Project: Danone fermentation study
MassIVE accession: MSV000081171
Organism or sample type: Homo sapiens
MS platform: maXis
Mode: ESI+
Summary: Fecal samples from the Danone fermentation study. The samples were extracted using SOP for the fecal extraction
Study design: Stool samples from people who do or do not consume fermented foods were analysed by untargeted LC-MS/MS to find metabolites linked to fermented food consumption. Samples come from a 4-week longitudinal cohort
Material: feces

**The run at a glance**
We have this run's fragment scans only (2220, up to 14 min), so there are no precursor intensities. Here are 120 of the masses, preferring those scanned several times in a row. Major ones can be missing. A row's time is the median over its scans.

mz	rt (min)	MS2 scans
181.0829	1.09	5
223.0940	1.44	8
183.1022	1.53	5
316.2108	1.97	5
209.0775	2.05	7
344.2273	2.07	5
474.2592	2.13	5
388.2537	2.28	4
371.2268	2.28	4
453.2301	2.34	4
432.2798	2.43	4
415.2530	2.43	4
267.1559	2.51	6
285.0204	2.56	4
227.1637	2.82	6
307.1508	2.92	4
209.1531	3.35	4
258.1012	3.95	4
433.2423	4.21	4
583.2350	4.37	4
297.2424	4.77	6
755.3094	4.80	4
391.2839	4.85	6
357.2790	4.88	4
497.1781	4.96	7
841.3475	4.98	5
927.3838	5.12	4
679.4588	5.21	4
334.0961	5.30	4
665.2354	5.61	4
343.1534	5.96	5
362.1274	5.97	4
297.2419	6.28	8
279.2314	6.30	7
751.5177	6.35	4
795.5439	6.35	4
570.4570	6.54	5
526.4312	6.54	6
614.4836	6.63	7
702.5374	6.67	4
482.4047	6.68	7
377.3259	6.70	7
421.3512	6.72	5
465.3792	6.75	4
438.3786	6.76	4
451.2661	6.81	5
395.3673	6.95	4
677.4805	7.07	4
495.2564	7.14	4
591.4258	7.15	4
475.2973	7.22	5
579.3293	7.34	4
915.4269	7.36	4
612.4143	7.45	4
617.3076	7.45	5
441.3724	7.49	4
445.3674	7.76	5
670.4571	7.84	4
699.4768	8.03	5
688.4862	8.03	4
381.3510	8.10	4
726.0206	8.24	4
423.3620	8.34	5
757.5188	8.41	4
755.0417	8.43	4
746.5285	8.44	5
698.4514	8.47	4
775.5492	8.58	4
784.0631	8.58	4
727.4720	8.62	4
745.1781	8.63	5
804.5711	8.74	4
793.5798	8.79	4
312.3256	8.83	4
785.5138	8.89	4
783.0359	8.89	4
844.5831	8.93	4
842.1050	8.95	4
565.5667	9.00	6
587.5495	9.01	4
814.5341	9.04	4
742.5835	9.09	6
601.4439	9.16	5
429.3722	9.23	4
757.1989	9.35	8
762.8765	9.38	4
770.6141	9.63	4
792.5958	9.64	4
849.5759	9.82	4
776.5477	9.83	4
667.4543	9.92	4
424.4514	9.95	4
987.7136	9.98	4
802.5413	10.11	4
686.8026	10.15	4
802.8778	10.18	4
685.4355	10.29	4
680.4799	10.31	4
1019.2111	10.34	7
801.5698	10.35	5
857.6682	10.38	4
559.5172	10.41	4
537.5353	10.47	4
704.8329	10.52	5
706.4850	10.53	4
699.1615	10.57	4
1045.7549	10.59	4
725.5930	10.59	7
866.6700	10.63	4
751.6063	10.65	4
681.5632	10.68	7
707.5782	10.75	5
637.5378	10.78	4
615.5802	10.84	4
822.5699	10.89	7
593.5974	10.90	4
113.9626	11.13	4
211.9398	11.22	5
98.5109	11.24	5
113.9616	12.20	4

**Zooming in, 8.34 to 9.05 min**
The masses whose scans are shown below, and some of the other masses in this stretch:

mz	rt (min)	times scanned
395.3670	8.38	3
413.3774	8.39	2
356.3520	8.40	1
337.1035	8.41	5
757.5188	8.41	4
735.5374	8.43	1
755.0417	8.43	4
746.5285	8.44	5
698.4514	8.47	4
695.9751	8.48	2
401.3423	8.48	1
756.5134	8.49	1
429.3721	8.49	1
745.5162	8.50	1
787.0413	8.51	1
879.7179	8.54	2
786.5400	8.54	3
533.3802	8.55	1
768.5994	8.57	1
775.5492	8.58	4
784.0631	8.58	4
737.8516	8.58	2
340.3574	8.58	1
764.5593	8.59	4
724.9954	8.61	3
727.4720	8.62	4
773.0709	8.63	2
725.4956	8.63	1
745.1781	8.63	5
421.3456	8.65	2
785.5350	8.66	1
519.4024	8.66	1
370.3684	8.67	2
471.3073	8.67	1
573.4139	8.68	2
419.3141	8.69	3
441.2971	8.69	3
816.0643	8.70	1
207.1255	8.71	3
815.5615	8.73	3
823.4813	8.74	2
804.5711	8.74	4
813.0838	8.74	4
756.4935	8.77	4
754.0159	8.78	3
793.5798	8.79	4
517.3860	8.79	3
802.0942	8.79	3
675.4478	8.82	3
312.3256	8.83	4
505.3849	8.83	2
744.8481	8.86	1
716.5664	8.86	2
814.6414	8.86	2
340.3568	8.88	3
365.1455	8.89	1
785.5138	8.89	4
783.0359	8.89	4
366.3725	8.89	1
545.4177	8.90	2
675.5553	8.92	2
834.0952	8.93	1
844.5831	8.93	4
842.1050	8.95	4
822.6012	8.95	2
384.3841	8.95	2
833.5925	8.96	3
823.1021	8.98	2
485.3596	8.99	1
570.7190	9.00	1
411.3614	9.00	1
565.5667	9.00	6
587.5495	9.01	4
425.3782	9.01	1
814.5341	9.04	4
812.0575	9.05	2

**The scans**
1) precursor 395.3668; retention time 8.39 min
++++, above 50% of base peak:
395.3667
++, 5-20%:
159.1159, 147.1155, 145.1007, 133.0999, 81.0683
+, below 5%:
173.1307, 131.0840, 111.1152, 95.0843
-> Tentative composition C29H47+. (p = 0.88). Likely class: Steroids and steroid derivatives.
Assigned peaks: 395.3667: C29H47+ (precursor); 173.1307: C13H17+; 159.1159: C12H15+; 147.1155: C11H15+; 145.1007: C11H13+; 133.0999: C10H13+; 131.0840: C10H11+; 111.1152: C8H15+; 95.0843: C7H11+
Chance of each structure: Ikshusterol, CCC(CCC(C)C1CCC2C3C(O)C=C4CC(O)CCC4(C)C3CCC12C)C(C)C as [M+H-2H2O]+ 0.19; Stigmast-4-ene-3,6-diol, CCC(CCC(C)C1CCC2C3CC(O)C4=CC(O)CCC4(C)C3CCC12C)C(C)C as [M+H-2H2O]+ 0.04; CCC(CCC(C)C1CCC2C3C=CC4=CC=CCC4(C)C3CCC12C)C(C)C as [M+H]+ 0.04; something else 0.73

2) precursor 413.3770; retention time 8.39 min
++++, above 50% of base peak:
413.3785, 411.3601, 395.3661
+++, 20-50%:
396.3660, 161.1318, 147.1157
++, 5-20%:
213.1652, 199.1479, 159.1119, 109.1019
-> Ranked ion formulas (unconfirmed): C29H49O+ 0.90. Under C29H49O+: fragment formulas: 395.3661 C29H47+, 199.1479 C15H19+, 161.1318 C12H17+, 147.1157 C11H15+. Precursor loses H2O to 395.3661.

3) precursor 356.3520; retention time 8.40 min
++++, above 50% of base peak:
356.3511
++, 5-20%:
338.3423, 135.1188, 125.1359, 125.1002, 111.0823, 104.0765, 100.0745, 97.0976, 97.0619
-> Tentative composition C22H46NO2+.

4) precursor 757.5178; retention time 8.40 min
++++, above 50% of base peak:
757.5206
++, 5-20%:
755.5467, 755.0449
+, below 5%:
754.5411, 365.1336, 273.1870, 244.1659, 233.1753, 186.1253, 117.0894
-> Tentative composition C41H75NO9P+. The selected precursor is its M+1 isotope peak.

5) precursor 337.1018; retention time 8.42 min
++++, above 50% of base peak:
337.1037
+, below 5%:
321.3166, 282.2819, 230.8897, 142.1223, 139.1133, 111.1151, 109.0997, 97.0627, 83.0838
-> By mass alone: 142.1223 C8H16NO+, 109.0997 C8H13+.

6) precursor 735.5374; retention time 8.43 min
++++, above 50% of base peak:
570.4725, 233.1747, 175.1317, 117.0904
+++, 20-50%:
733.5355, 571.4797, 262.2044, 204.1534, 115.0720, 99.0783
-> Unassigned.

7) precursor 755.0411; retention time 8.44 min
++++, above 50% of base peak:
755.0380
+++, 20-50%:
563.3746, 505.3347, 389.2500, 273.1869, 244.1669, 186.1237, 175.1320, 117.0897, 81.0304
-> No confident match or formula.

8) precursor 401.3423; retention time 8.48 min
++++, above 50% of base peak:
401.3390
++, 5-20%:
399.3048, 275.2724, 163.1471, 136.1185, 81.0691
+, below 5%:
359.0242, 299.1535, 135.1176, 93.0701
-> Ion formula C27H45O2+; adduct and structure open.

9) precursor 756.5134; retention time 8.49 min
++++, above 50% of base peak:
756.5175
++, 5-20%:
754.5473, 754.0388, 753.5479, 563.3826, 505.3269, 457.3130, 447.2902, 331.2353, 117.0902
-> Tentative composition C41H75NO9P+. A better scan would help confirm this.

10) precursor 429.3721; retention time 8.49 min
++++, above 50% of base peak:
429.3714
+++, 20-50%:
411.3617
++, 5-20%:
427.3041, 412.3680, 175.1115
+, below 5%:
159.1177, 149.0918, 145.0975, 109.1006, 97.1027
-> Ion formula C29H49O2+; adduct and structure open.

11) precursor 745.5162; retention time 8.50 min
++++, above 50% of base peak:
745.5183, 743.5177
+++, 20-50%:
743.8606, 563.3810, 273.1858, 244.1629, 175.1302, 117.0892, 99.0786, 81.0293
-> No annotation.

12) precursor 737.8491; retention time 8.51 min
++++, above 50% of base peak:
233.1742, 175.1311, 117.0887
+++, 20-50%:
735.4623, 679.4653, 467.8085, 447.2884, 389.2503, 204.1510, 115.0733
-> Unassigned.

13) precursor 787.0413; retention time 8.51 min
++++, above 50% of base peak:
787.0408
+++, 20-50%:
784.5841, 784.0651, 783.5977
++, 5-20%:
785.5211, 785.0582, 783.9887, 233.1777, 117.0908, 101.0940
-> By mass alone: 117.0908 C6H13O2+.

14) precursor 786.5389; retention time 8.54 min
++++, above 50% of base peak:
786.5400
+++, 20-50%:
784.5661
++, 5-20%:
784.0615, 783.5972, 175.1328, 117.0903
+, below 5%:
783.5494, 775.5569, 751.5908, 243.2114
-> Tentative composition C46H77NO7P+. A better scan would help confirm this.

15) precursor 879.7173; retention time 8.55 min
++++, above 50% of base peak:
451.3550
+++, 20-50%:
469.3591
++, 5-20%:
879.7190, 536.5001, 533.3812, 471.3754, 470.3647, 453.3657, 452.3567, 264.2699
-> Tentative composition C58H96NaO4+. (p = 0.51).
Assigned peaks: 879.7190: C58H96NaO4+ (precursor); 471.3754: C29H52NaO3+; 453.3657: C29H50NaO2+; 451.3550: C31H47O2+

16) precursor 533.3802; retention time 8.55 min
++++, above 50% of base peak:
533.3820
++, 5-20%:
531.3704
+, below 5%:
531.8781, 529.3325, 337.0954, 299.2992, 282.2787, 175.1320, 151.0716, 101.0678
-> Not annotated.

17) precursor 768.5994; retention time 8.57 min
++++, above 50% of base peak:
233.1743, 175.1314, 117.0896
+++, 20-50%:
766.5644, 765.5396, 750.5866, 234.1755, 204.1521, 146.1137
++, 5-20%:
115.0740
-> A weak lead: HexCer 38:3;O3, C44H81NO9, [M+H]+. A better scan would help confirm this. (p = 0.72).
Assigned peaks: 750.5866: C44H80NO8+; 233.1743: C12H25O4+; 175.1314: C9H19O3+; 117.0896: C6H13O2+; 115.0740: C6H11O2+

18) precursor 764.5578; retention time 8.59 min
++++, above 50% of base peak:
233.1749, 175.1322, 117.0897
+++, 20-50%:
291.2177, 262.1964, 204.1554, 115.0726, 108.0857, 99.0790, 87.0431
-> A weak lead: PC O-36:6, C44H78NO7P, [M+H]+. A better scan would help confirm this. (p = 0.69).
Assigned peaks: 291.2177: C18H29NO2+•; 233.1749: C15H23NO+•; 175.1322: C9H19O3+; 117.0897: C6H13O2+; 99.0790: C6H11O+; 87.0431: C4H7O2+

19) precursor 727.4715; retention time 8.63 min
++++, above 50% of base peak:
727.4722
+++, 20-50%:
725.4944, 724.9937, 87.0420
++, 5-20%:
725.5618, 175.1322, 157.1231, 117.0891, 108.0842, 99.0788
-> No annotation.

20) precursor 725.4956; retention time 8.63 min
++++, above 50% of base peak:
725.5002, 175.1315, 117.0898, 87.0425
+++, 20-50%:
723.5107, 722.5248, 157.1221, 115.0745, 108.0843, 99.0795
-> By mass alone: 157.1221 C9H17O2+.

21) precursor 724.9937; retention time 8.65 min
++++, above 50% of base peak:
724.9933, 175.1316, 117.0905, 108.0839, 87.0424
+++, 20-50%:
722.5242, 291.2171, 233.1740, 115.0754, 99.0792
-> By mass alone: 117.0905 C6H13O2+, 115.0754 C6H11O2+.

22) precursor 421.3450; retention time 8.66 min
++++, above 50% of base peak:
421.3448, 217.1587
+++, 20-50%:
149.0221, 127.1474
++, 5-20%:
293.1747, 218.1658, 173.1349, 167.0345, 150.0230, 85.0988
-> Tentative composition C30H45O+. A better scan would help confirm this. (p = 0.83).
Assigned peaks: 421.3448: C30H45O+ (precursor); 218.1658: C15H22O+•; 217.1587: C15H21O+; 127.1474: C9H19+

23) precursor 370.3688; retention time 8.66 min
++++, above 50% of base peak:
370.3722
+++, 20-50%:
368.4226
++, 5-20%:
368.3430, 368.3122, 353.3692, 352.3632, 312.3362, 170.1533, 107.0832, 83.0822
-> By mass alone: 170.1533 C10H20NO+.

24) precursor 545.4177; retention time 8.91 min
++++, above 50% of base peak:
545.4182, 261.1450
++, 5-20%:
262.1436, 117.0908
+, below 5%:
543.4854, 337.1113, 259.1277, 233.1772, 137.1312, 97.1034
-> C32H58NaO5+; most likely C32H58O5 as [M+Na]+. No structure assigned. (p = 0.81).
Assigned peaks: 545.4182: C32H58NaO5+ (precursor); 261.1450: C14H22NaO3+; 117.0908: C6H13O2+
Chance of each structure for C32H58O5 [M+Na]+: CCCCCCCCCCCCCCCCCC(=O)OC1CCC(C)C23OC(C)C(CC(O)C12C)C3O (in silico) 0.04; CCCCCCCCCCCCCCCCCC(=O)OC1CCC(O)C2CC(=O)OC(C)CCCCC12 (in silico) 0.03; CCCCCCCCCCCCCCCCCOC1OC2OC3(C)CCC4C(C)CCC(C1C)C24OO3 (in silico) 0.03; something else 0.90

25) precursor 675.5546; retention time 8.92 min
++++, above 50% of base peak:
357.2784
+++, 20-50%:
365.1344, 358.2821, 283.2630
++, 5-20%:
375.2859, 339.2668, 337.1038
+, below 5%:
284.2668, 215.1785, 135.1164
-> Tentative composition C42H75O6+. (p = 0.68).
Assigned peaks: 375.2859: C24H39O3+; 357.2784: C24H37O2+; 339.2668: C24H35O+; 283.2630: C18H35O2+; 215.1785: C16H23+; 135.1164: C10H15+
Chance of each structure for C42H74O6 [M+H]+: CCCCCCC(O)CCCCCCCCCCC(=O)OC1CCC2(C)C(CCC3C2CC(O)C2(C)C(C(C)CCC(=O)O)CCC32)C1 (in silico) 0.07; CCCCCCC(O)CCCCCCCCCCC(=O)OC1CCC2(C)C(C1)CC(O)C1C2CCC2(C)C(C(C)CCC(=O)O)CCC12 (in silico) 0.04; something else 0.89

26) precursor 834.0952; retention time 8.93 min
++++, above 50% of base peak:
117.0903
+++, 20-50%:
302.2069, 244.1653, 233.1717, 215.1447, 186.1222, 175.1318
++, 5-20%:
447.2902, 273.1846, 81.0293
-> Not annotated.

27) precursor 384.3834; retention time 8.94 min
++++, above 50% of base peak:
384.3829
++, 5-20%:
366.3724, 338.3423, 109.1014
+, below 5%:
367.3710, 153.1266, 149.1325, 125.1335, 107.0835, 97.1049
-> Ion formula C24H50NO2+; adduct and structure open.

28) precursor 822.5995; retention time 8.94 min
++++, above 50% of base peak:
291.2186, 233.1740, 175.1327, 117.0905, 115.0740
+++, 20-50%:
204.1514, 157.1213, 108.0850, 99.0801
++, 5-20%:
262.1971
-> By mass alone: 117.0905 C6H13O2+, 99.0801 C6H11O+.

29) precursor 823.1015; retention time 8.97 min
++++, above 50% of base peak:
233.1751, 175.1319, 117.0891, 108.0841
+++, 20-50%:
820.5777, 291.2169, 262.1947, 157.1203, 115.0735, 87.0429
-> By mass alone: 87.0429 C4H7O2+.

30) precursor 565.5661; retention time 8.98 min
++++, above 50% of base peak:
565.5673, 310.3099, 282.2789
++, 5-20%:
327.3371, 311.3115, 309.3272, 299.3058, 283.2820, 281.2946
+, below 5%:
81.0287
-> Likely N-[2-(hexadecanoylamino)ethyl]octadecanamide, CCCCCCCCCCCCCCCCCC(=O)NCCNC(=O)CCCCCCCCCCCCCCC or a close isomer (C36H72N2O2, [M+H]+). (p = 0.71). Likely class: Fatty Acyls. A better scan would help confirm this.
Assigned peaks: 565.5673: C36H73N2O2+ (precursor); 310.3099: C20H40NO+; 282.2789: C18H36NO+; 281.2946: C18H37N2+

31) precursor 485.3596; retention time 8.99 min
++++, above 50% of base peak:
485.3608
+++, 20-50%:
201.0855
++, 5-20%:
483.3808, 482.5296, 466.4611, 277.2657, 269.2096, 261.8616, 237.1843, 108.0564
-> Tentative composition C31H49O4+. A better scan would help confirm this.

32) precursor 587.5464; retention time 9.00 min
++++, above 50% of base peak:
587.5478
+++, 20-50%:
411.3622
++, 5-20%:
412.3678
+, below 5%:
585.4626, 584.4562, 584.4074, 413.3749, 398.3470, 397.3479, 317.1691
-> Appears at about the same time as scan 30, and together they fit one molecule, C36H72N2O2, as [M+H]+ there and [M+Na]+ here. The ion is then C36H72N2NaO2+.

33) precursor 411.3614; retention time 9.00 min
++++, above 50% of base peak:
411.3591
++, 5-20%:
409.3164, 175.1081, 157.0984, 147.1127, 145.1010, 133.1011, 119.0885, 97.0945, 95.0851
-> Tentative composition C29H47O+. A better scan would help confirm this.

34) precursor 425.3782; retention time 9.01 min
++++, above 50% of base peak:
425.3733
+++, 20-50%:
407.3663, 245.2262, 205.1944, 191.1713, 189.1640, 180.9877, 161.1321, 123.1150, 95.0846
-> Tentative composition C30H49O+.

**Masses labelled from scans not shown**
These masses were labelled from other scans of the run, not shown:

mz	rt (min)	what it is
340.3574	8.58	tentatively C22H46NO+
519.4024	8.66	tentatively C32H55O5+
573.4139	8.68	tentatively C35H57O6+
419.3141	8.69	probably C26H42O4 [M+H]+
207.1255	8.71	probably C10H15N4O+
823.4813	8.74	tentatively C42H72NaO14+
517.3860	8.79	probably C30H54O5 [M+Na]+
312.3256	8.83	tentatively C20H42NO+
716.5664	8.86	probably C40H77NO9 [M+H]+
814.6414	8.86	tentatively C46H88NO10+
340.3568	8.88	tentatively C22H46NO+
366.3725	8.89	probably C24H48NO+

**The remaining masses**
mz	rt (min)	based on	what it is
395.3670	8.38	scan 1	tentatively C29H47+
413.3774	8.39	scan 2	unknown
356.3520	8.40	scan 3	tentatively C22H46NO2+
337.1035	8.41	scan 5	unknown
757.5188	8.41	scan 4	perhaps an isotope peak of C41H75NO9P+
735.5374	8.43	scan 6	unknown
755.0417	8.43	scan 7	unknown
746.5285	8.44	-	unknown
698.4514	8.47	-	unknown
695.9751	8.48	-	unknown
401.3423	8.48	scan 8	probably C27H45O2+
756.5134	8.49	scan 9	tentatively C41H75NO9P+
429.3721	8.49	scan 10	probably C29H49O2+
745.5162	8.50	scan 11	unknown
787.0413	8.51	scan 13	unknown
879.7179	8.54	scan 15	tentatively C58H96NaO4+
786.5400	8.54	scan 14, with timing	tentatively C46H77NO7P+, though it may just be [M+Na]+ of the molecule that gives 764.5593 (tentatively PC O-36:6)
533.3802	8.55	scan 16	unknown
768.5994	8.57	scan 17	tentatively HexCer 38:3;O3, C44H81NO9 [M+H]+
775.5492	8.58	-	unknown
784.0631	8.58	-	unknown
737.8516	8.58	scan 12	unknown
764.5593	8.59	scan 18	tentatively PC O-36:6, C44H78NO7P [M+H]+
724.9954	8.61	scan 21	unknown
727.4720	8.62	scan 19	unknown
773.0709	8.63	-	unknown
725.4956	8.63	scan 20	unknown
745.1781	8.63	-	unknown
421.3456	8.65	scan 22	tentatively C30H45O+
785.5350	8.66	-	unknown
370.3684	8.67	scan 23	unknown
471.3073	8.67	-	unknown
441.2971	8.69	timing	probably [M+Na]+ of the molecule that gives 419.3141 (C26H42O4)
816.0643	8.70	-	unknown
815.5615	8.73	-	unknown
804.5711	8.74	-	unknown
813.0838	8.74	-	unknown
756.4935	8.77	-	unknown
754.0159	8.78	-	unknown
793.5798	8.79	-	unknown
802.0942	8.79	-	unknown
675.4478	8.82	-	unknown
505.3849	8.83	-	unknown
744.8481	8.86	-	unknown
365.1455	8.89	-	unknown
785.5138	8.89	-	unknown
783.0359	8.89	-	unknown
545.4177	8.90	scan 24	probably C32H58O5 [M+Na]+
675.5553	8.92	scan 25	tentatively C42H75O6+
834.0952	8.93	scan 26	unknown
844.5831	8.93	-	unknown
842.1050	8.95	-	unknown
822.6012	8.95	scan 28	unknown
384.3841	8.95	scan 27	probably C24H50NO2+
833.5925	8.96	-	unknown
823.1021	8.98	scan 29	unknown
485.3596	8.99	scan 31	tentatively C31H49O4+
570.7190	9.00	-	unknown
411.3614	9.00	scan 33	tentatively C29H47O+
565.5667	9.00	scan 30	likely N-[2-(hexadecanoylamino)ethyl]octadecanamide or an isomer, C36H72N2O2 [M+H]+, usually a lab contaminant
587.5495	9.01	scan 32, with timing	probably [M+Na]+ of the molecule that gives 565.5667 (likely N-[2-(hexadecanoylamino)ethyl]octadecanamide or an isomer), usually a lab contaminant
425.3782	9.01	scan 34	tentatively C30H49O+
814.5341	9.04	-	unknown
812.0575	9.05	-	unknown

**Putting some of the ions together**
- At 8.69 min, 2 masses probably come from one molecule, C26H42O4: 419.3141 [M+H]+ and 441.2971 [M+Na]+.
- At 9.00 min, 2 masses probably come from one molecule, likely N-[2-(hexadecanoylamino)ethyl]octadecanamide or an isomer (C36H72N2O2), usually a lab contaminant: 565.5667 [M+H]+ and 587.5495 [M+Na]+.